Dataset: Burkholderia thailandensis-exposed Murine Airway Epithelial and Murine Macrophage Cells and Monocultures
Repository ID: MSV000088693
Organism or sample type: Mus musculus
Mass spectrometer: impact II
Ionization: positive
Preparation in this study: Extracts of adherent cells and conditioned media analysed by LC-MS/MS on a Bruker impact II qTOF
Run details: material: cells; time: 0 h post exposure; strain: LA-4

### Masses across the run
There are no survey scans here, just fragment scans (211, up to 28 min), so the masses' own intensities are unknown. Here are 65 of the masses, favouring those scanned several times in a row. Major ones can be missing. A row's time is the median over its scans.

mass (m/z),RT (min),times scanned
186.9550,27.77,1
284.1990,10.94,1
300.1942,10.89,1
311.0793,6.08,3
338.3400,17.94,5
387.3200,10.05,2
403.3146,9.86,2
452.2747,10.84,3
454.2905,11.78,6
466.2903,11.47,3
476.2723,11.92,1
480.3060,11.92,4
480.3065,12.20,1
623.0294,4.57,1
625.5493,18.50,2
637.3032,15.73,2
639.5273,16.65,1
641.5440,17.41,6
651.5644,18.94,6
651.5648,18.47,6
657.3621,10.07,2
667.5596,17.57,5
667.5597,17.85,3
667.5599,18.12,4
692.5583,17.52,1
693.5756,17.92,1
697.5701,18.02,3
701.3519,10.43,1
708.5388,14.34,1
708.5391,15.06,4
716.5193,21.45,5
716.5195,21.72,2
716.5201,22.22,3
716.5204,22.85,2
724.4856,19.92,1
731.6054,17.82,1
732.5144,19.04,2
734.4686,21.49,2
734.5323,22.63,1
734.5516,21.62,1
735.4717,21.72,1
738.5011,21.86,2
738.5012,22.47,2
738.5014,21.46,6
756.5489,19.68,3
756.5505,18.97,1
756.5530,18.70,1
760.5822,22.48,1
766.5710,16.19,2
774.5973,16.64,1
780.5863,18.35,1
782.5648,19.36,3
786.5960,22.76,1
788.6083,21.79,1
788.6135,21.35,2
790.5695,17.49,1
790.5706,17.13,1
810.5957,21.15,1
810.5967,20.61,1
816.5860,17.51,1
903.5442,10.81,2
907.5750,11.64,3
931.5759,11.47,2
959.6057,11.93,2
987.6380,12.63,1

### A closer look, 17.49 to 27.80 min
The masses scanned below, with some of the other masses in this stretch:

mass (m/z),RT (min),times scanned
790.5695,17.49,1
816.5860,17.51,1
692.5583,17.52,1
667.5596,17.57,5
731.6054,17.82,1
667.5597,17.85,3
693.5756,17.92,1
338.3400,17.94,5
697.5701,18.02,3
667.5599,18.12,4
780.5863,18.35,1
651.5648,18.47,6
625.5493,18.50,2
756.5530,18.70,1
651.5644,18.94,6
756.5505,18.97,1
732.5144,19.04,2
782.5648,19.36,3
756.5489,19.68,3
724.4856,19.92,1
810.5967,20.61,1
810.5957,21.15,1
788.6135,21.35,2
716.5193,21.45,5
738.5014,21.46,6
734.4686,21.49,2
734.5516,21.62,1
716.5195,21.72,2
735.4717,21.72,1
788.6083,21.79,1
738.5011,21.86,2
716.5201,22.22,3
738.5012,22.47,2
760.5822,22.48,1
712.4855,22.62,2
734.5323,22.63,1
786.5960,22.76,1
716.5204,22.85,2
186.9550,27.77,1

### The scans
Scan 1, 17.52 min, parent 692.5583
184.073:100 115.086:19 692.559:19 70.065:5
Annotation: Likely the lipid LPC 30:0 (C38H78NO7P, [M+H]+). Confidence 0.82.
Fragment ions: 70.065 = C4H8N+; 692.559 = C38H79NO7P+ precursor

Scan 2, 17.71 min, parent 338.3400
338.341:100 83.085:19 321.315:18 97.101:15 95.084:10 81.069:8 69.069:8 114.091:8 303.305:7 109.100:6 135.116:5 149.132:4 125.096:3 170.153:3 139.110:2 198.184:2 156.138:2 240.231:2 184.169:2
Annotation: Tentative: FA 22:1 amide (C22H43NO, [M+H]+). Class: fatty acid amide.
Fragment ions: 69.069 = C5H9+; 81.069 = C6H9+; 83.085 = C6H11+; 95.084 = C7H11+; 97.101 = C7H13+; 109.100 = C8H13+; 114.091 = C6H12NO+; 135.116 = C10H15+; 149.132 = C11H17+; 303.305 = C22H39+ (loss of H2O + NH3); 321.315 = C22H41O+ (loss of NH3); 338.341 = C22H44NO+ precursor

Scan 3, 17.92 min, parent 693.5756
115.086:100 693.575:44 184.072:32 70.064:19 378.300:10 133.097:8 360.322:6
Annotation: By mass alone: 115.086 C5H11N2O+, 70.064 C4H8N+. Formula: undetermined. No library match.

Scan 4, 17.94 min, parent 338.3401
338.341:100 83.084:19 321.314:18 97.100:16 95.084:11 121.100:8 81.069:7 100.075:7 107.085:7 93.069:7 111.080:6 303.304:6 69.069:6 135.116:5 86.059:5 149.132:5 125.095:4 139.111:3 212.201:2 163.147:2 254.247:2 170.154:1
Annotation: Level 3: C22H43NO | [M+H]+ | FA 22:1 amide or isomer. Class: fatty acid amide.
Fragment ions: 69.069 = C5H9+; 81.069 = C6H9+; 83.084 = C6H11+; 93.069 = C7H9+; 95.084 = C7H11+; 97.100 = C7H13+; 100.075 = C5H10NO+; 107.085 = C8H11+; 111.080 = C7H11O+; 121.100 = C9H13+; 125.095 = C8H13O+; 135.116 = C10H15+; 139.111 = C9H15O+; 149.132 = C11H17+; 163.147 = C12H19+; 303.304 = C22H39+ (loss of H2O + NH3); 321.314 = C22H41O+ (loss of NH3); 338.341 = C22H44NO+ precursor

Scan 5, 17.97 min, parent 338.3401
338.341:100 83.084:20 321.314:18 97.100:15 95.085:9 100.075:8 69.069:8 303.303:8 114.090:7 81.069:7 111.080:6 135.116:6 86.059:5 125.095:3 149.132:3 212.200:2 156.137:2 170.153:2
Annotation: Tentative: FA 22:1 amide (C22H43NO, [M+H]+). Class: fatty acid amide.
Fragment ions: 69.069 = C5H9+; 81.069 = C6H9+; 83.084 = C6H11+; 95.085 = C7H11+; 97.100 = C7H13+; 100.075 = C5H10NO+; 114.090 = C6H12NO+; 135.116 = C10H15+; 149.132 = C11H17+; 303.303 = C22H39+ (loss of H2O + NH3); 321.314 = C22H41O+ (loss of NH3); 338.341 = C22H44NO+ precursor

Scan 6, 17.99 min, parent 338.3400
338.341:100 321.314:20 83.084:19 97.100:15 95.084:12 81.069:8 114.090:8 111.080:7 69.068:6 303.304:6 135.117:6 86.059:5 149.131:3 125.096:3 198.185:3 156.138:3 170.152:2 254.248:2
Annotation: [M+H]+ of C22H43NO. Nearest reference: FA 22:1 amide; the fit is partial. (fatty acid amide).
Fragment ions: 69.068 = C5H9+; 81.069 = C6H9+; 83.084 = C6H11+; 86.059 = C4H8NO+; 95.084 = C7H11+; 97.100 = C7H13+; 111.080 = C7H11O+; 114.090 = C6H12NO+; 125.096 = C8H13O+; 135.117 = C10H15+; 149.131 = C11H17+; 156.138 = C9H18NO+; 170.152 = C10H20NO+; 303.304 = C22H39+ (loss of H2O + NH3); 321.314 = C22H41O+ (loss of NH3); 338.341 = C22H44NO+ precursor

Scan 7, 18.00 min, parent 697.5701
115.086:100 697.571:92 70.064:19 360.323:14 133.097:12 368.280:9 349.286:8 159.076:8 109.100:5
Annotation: Ion formula C40H77N2O7+; adduct and structure open. Confidence 0.97. Likely class: Carboxylic acids and derivatives.
Fragment ions: 70.064 = C4H8N+; 109.100 = C8H13+; 115.086 = C5H11N2O+; 133.097 = C5H13N2O2+; 159.076 = C6H11N2O3+; 349.286 = C26H37+; 360.323 = C24H42NO+; 697.571 = C40H77N2O7+ precursor

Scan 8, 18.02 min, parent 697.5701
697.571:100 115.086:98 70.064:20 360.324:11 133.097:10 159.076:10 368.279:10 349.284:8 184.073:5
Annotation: Ion formula C40H77N2O7+; adduct and structure open. Confidence 0.97. Likely class: Carboxylic acids and derivatives.
Fragment ions: 70.064 = C4H8N+; 115.086 = C5H11N2O+; 133.097 = C5H13N2O2+; 159.076 = C6H11N2O3+; 360.324 = C24H42NO+; 697.571 = C40H77N2O7+ precursor

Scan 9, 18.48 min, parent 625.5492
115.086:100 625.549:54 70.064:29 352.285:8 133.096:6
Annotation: C37H73N2O5+; most likely C37H72N2O5 as [M+H]+. No structure assigned. Confidence 1.00. Likely class: Carboxylic acids and derivatives.
Candidates for C37H72N2O5 [M+H]+, with the chance of each: CCCCCCCCCCCCCCCC(=O)OC(CCCCCCCCCCCCC)CC(=O)NC(CCCN)C(=O)O, p=16%; CCCCCCCCCCCCCCCC(=O)OC(CCCCCCCC)CCCCCCC(=O)NC(CCCN)C(=O)O, p=12%; other, p=72%
Fragment ions: 70.064 = C4H8N+; 115.086 = C5H11N2O+; 133.096 = C5H13N2O2+; 625.549 = C37H73N2O5+ precursor

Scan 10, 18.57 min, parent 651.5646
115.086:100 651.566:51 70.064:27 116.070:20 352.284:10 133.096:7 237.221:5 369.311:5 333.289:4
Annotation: [M+H]+ of C39H74N2O5; a weak lead is CCCCCCCCC=CCCCCCCCCCCCC(=O)OC(CCCCC)CCCCCC(=O)NC(CCCN)C(=O)O or something close to it. Confidence 0.52. Likely class: Carboxylic acids and derivatives.
Fragment ions: 70.064 = C4H8N+; 115.086 = C5H11N2O+; 116.070 = C5H10NO2+; 133.096 = C5H13N2O2+; 237.221 = C16H29O+; 333.289 = C21H37N2O+; 369.311 = C21H41N2O3+; 651.566 = C39H75N2O5+ precursor

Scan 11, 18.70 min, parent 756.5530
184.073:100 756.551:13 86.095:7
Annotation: C42H79NO8P+; most likely C42H78NO8P as [M+H]+. No structure assigned. Confidence 0.93. Likely class: Glycerophospholipids.
Fragment ions: 86.095 = C5H12N+; 756.551 = C42H79NO8P+ precursor

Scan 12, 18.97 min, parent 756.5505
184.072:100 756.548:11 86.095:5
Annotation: C42H79NO8P+; most likely C42H78NO8P as [M+H]+. No structure assigned. Confidence 0.90. Likely class: Glycerophospholipids.
Fragment ions: 86.095 = C5H12N+; 756.548 = C42H79NO8P+ precursor

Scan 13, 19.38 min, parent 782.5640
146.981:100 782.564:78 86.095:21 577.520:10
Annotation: [M+Na]+ of PC O-34:2;O, C42H82NO8P. Confidence 1.00.
Fragment ions: 86.095 = C5H12N+; 146.981 = C2H5NaO4P+; 782.564 = C42H82NNaO8P+ precursor

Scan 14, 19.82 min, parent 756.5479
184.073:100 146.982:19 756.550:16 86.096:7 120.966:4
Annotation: C42H79NO8P+; most likely C42H78NO8P as [M+H]+. No structure assigned. Confidence 0.88. Likely class: Glycerophospholipids.
Fragment ions: 86.096 = C5H12N+; 756.550 = C42H79NO8P+ precursor

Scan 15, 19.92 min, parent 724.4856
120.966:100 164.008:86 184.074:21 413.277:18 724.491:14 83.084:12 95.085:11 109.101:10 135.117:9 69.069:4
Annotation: Ion formula C38H72NNaO8P+; adduct and structure open. Confidence 0.97. Likely class: Glycerophospholipids.
Fragment ions: 69.069 = C5H9+; 83.084 = C6H11+; 95.085 = C7H11+; 109.101 = C8H13+; 724.491 = C38H72NNaO8P+ precursor

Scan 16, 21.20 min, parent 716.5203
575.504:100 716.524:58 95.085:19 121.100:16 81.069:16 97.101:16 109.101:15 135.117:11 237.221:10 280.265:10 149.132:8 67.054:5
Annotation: phosphatidylethanolamine; PE 34:2; C39H74NO8P; [M+H]+.
Fragment ions: 67.054 = C5H7+; 81.069 = C6H9+; 95.085 = C7H11+; 97.101 = C7H13+; 109.101 = C8H13+; 121.100 = C9H13+; 135.117 = C10H15+; 149.132 = C11H17+; 237.221 = C16H29O+; 716.524 = C39H75NO8P+ precursor

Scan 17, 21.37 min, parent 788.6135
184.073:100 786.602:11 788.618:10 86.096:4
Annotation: C44H87NO8P+; most likely C44H86NO8P as [M+H]+. No structure assigned. Confidence 0.91. Likely class: Glycerophospholipids.
Fragment ions: 86.096 = C5H12N+; 788.618 = C44H87NO8P+ precursor

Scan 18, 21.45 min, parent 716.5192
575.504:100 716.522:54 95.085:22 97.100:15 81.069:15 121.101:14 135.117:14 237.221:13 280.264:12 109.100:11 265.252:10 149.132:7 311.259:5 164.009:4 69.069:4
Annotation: [M+H]+ of PE 34:2, C39H74NO8P (rule-based lipid annotation).
Fragment ions: 69.069 = C5H9+; 81.069 = C6H9+; 95.085 = C7H11+; 97.100 = C7H13+; 109.100 = C8H13+; 121.101 = C9H13+; 135.117 = C10H15+; 149.132 = C11H17+; 164.009 = C4H7NO4P+; 237.221 = C16H29O+; 265.252 = C18H33O+; 716.522 = C39H75NO8P+ precursor

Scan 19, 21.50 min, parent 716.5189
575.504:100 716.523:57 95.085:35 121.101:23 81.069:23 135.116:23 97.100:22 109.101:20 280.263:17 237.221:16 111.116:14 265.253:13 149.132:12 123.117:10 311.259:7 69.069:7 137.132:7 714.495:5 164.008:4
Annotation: Level 3: PE 34:2 | C39H74NO8P | [M+H]+.
Fragment ions: 69.069 = C5H9+; 81.069 = C6H9+; 95.085 = C7H11+; 97.100 = C7H13+; 109.101 = C8H13+; 111.116 = C8H15+; 121.101 = C9H13+; 123.117 = C9H15+; 135.116 = C10H15+; 137.132 = C10H17+; 149.132 = C11H17+; 280.263 = C18H34NO+; 716.523 = C39H75NO8P+ precursor

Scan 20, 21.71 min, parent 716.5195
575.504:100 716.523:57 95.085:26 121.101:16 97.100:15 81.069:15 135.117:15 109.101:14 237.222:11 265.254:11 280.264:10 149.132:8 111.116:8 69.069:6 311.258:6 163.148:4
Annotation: [M+H]+ of PE 34:2, C39H74NO8P (rule-based lipid annotation).
Fragment ions: 69.069 = C5H9+; 81.069 = C6H9+; 95.085 = C7H11+; 97.100 = C7H13+; 109.101 = C8H13+; 111.116 = C8H15+; 121.101 = C9H13+; 135.117 = C10H15+; 149.132 = C11H17+; 163.148 = C12H19+; 716.523 = C39H75NO8P+ precursor

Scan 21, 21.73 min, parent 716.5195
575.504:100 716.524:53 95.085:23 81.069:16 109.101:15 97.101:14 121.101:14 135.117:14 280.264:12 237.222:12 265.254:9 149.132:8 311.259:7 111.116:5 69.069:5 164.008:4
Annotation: Fragments are those of a phosphatidylethanolamine. Mass fits PE 34:2, C39H74NO8P, as [M+H]+.
Fragment ions: 69.069 = C5H9+; 81.069 = C6H9+; 95.085 = C7H11+; 97.101 = C7H13+; 109.101 = C8H13+; 111.116 = C8H15+; 121.101 = C9H13+; 135.117 = C10H15+; 149.132 = C11H17+; 164.008 = C4H7NO4P+; 716.524 = C39H75NO8P+ precursor

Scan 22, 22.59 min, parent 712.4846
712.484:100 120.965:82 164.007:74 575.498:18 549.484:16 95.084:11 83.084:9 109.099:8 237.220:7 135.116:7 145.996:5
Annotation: Ion formula C37H72NNaO8P+; adduct and structure open. Confidence 0.97. Likely class: Glycerophospholipids.
Fragment ions: 83.084 = C6H11+; 95.084 = C7H11+; 109.099 = C8H13+; 135.116 = C10H15+; 145.996 = C2H6NNaO3P+; 164.007 = C2H8NNaO4P+; 237.220 = C16H29O+; 575.498 = C35H68NaO4+; 712.484 = C37H72NNaO8P+ precursor

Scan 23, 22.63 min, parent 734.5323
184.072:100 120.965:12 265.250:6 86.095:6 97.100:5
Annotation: C39H77NO9P+; most likely C39H76NO9P as [M+H]+. No structure assigned. Confidence 0.82. Likely class: Glycerophospholipids.
Candidates for C39H77NO9P [M]+, with the chance of each: C=COCCCCCCCCCCCCC(=O)OC(COC(=O)CCCCCCCCCCCCCCC)COP(=O)(O)OCC[N+](C)(C)C, p=12%; C=C(C)C(=O)OCCCCCCCCCCCOC(COC(=O)CCCCCCCCCCCCCCC)COP(=O)(O)OCC[N+](C)(C)C, p=4%; other, p=84%
Fragment ions: 86.095 = C5H12N+; 97.100 = C7H13+; 265.250 = C18H33O+

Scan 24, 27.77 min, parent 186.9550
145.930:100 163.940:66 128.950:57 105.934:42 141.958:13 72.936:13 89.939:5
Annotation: Likely inorganic or metal-containing ion. Confidence 0.80.

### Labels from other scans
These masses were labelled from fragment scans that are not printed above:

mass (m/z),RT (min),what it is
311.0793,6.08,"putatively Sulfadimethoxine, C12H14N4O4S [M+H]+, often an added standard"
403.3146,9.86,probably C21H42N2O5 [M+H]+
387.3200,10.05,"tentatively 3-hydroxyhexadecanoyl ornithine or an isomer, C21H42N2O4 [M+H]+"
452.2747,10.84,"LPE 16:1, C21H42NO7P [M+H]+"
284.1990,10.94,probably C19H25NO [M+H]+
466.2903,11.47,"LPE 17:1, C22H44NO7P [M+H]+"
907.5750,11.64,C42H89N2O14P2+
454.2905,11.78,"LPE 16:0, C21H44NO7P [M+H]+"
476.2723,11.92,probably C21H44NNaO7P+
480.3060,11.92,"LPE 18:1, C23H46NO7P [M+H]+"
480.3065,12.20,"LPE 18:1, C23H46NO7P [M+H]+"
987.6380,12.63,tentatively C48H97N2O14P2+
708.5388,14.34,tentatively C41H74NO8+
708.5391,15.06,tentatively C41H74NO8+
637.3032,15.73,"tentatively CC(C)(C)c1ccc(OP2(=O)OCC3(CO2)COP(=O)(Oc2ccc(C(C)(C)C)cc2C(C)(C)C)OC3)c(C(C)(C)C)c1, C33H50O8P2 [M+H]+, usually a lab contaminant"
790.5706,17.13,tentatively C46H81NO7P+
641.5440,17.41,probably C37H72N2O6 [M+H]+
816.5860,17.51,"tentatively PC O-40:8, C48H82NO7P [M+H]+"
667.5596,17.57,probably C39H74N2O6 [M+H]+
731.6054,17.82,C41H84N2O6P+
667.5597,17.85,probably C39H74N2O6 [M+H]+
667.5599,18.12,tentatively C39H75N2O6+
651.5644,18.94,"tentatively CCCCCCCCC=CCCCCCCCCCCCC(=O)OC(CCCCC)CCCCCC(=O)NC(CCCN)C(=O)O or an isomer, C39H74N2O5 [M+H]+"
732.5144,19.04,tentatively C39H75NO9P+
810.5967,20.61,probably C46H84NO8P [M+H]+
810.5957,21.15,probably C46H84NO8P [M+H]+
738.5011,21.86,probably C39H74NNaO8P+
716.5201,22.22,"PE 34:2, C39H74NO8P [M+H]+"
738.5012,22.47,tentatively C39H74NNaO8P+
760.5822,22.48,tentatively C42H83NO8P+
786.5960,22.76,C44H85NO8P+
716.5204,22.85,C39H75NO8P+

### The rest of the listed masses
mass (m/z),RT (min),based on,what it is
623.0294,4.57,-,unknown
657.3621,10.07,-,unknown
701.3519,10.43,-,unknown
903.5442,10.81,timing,probably [2M+H]+ of the molecule that gives 452.2747 (LPE 16:1)
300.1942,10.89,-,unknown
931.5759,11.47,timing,probably [2M+H]+ of the molecule that gives 466.2903 (LPE 17:1)
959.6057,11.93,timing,probably [2M+H]+ of the molecule that gives 480.3060 (LPE 18:1)
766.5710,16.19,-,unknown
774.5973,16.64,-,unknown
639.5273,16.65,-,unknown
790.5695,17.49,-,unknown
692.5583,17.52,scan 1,"likely LPC 30:0, C38H78NO7P [M+H]+"
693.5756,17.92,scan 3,unknown
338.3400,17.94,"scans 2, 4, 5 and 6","tentatively FA 22:1 amide or an isomer, C22H43NO [M+H]+, usually a lab contaminant"
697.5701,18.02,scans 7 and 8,C40H77N2O7+
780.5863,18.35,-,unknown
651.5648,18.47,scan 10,"tentatively CCCCCCCCC=CCCCCCCCCCCCC(=O)OC(CCCCC)CCCCCC(=O)NC(CCCN)C(=O)O or an isomer, C39H74N2O5 [M+H]+"
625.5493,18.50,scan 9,probably C37H72N2O5 [M+H]+
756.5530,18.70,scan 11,probably C42H78NO8P [M+H]+
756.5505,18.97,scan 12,probably C42H78NO8P [M+H]+
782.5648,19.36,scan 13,"PC O-34:2;O, C42H82NO8P [M+Na]+"
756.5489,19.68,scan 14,probably C42H78NO8P [M+H]+
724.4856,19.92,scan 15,C38H72NNaO8P+
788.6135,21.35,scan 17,probably C44H86NO8P [M+H]+
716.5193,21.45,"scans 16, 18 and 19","PE 34:2, C39H74NO8P [M+H]+"
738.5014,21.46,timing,probably [M+Na]+ of the molecule that gives 716.5193 (PE 34:2)
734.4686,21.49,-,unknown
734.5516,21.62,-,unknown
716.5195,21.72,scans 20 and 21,"PE 34:2, C39H74NO8P [M+H]+"
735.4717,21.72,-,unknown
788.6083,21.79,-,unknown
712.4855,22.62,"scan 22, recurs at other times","C37H72NNaO8P+ (perhaps background, or a peak's tail)"
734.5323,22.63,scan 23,probably C39H76NO9P [M+H]+
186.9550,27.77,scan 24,probably an inorganic or metal-containing ion

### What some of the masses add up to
- At 10.84 min, 2 masses probably come from one molecule, LPE 16:1 (C21H42NO7P): 452.2747 [M+H]+ and 903.5442 [2M+H]+.
- At 11.47 min, 2 masses probably come from one molecule, LPE 17:1 (C22H44NO7P): 466.2903 [M+H]+ and 931.5759 [2M+H]+.
- At 11.92 min, 2 masses probably come from one molecule, LPE 18:1 (C23H46NO7P): 480.3060 [M+H]+ and 959.6057 [2M+H]+.
- At 21.45 min, 2 masses probably come from one molecule, PE 34:2 (C39H74NO8P): 716.5193 [M+H]+ and 738.5014 [M+Na]+.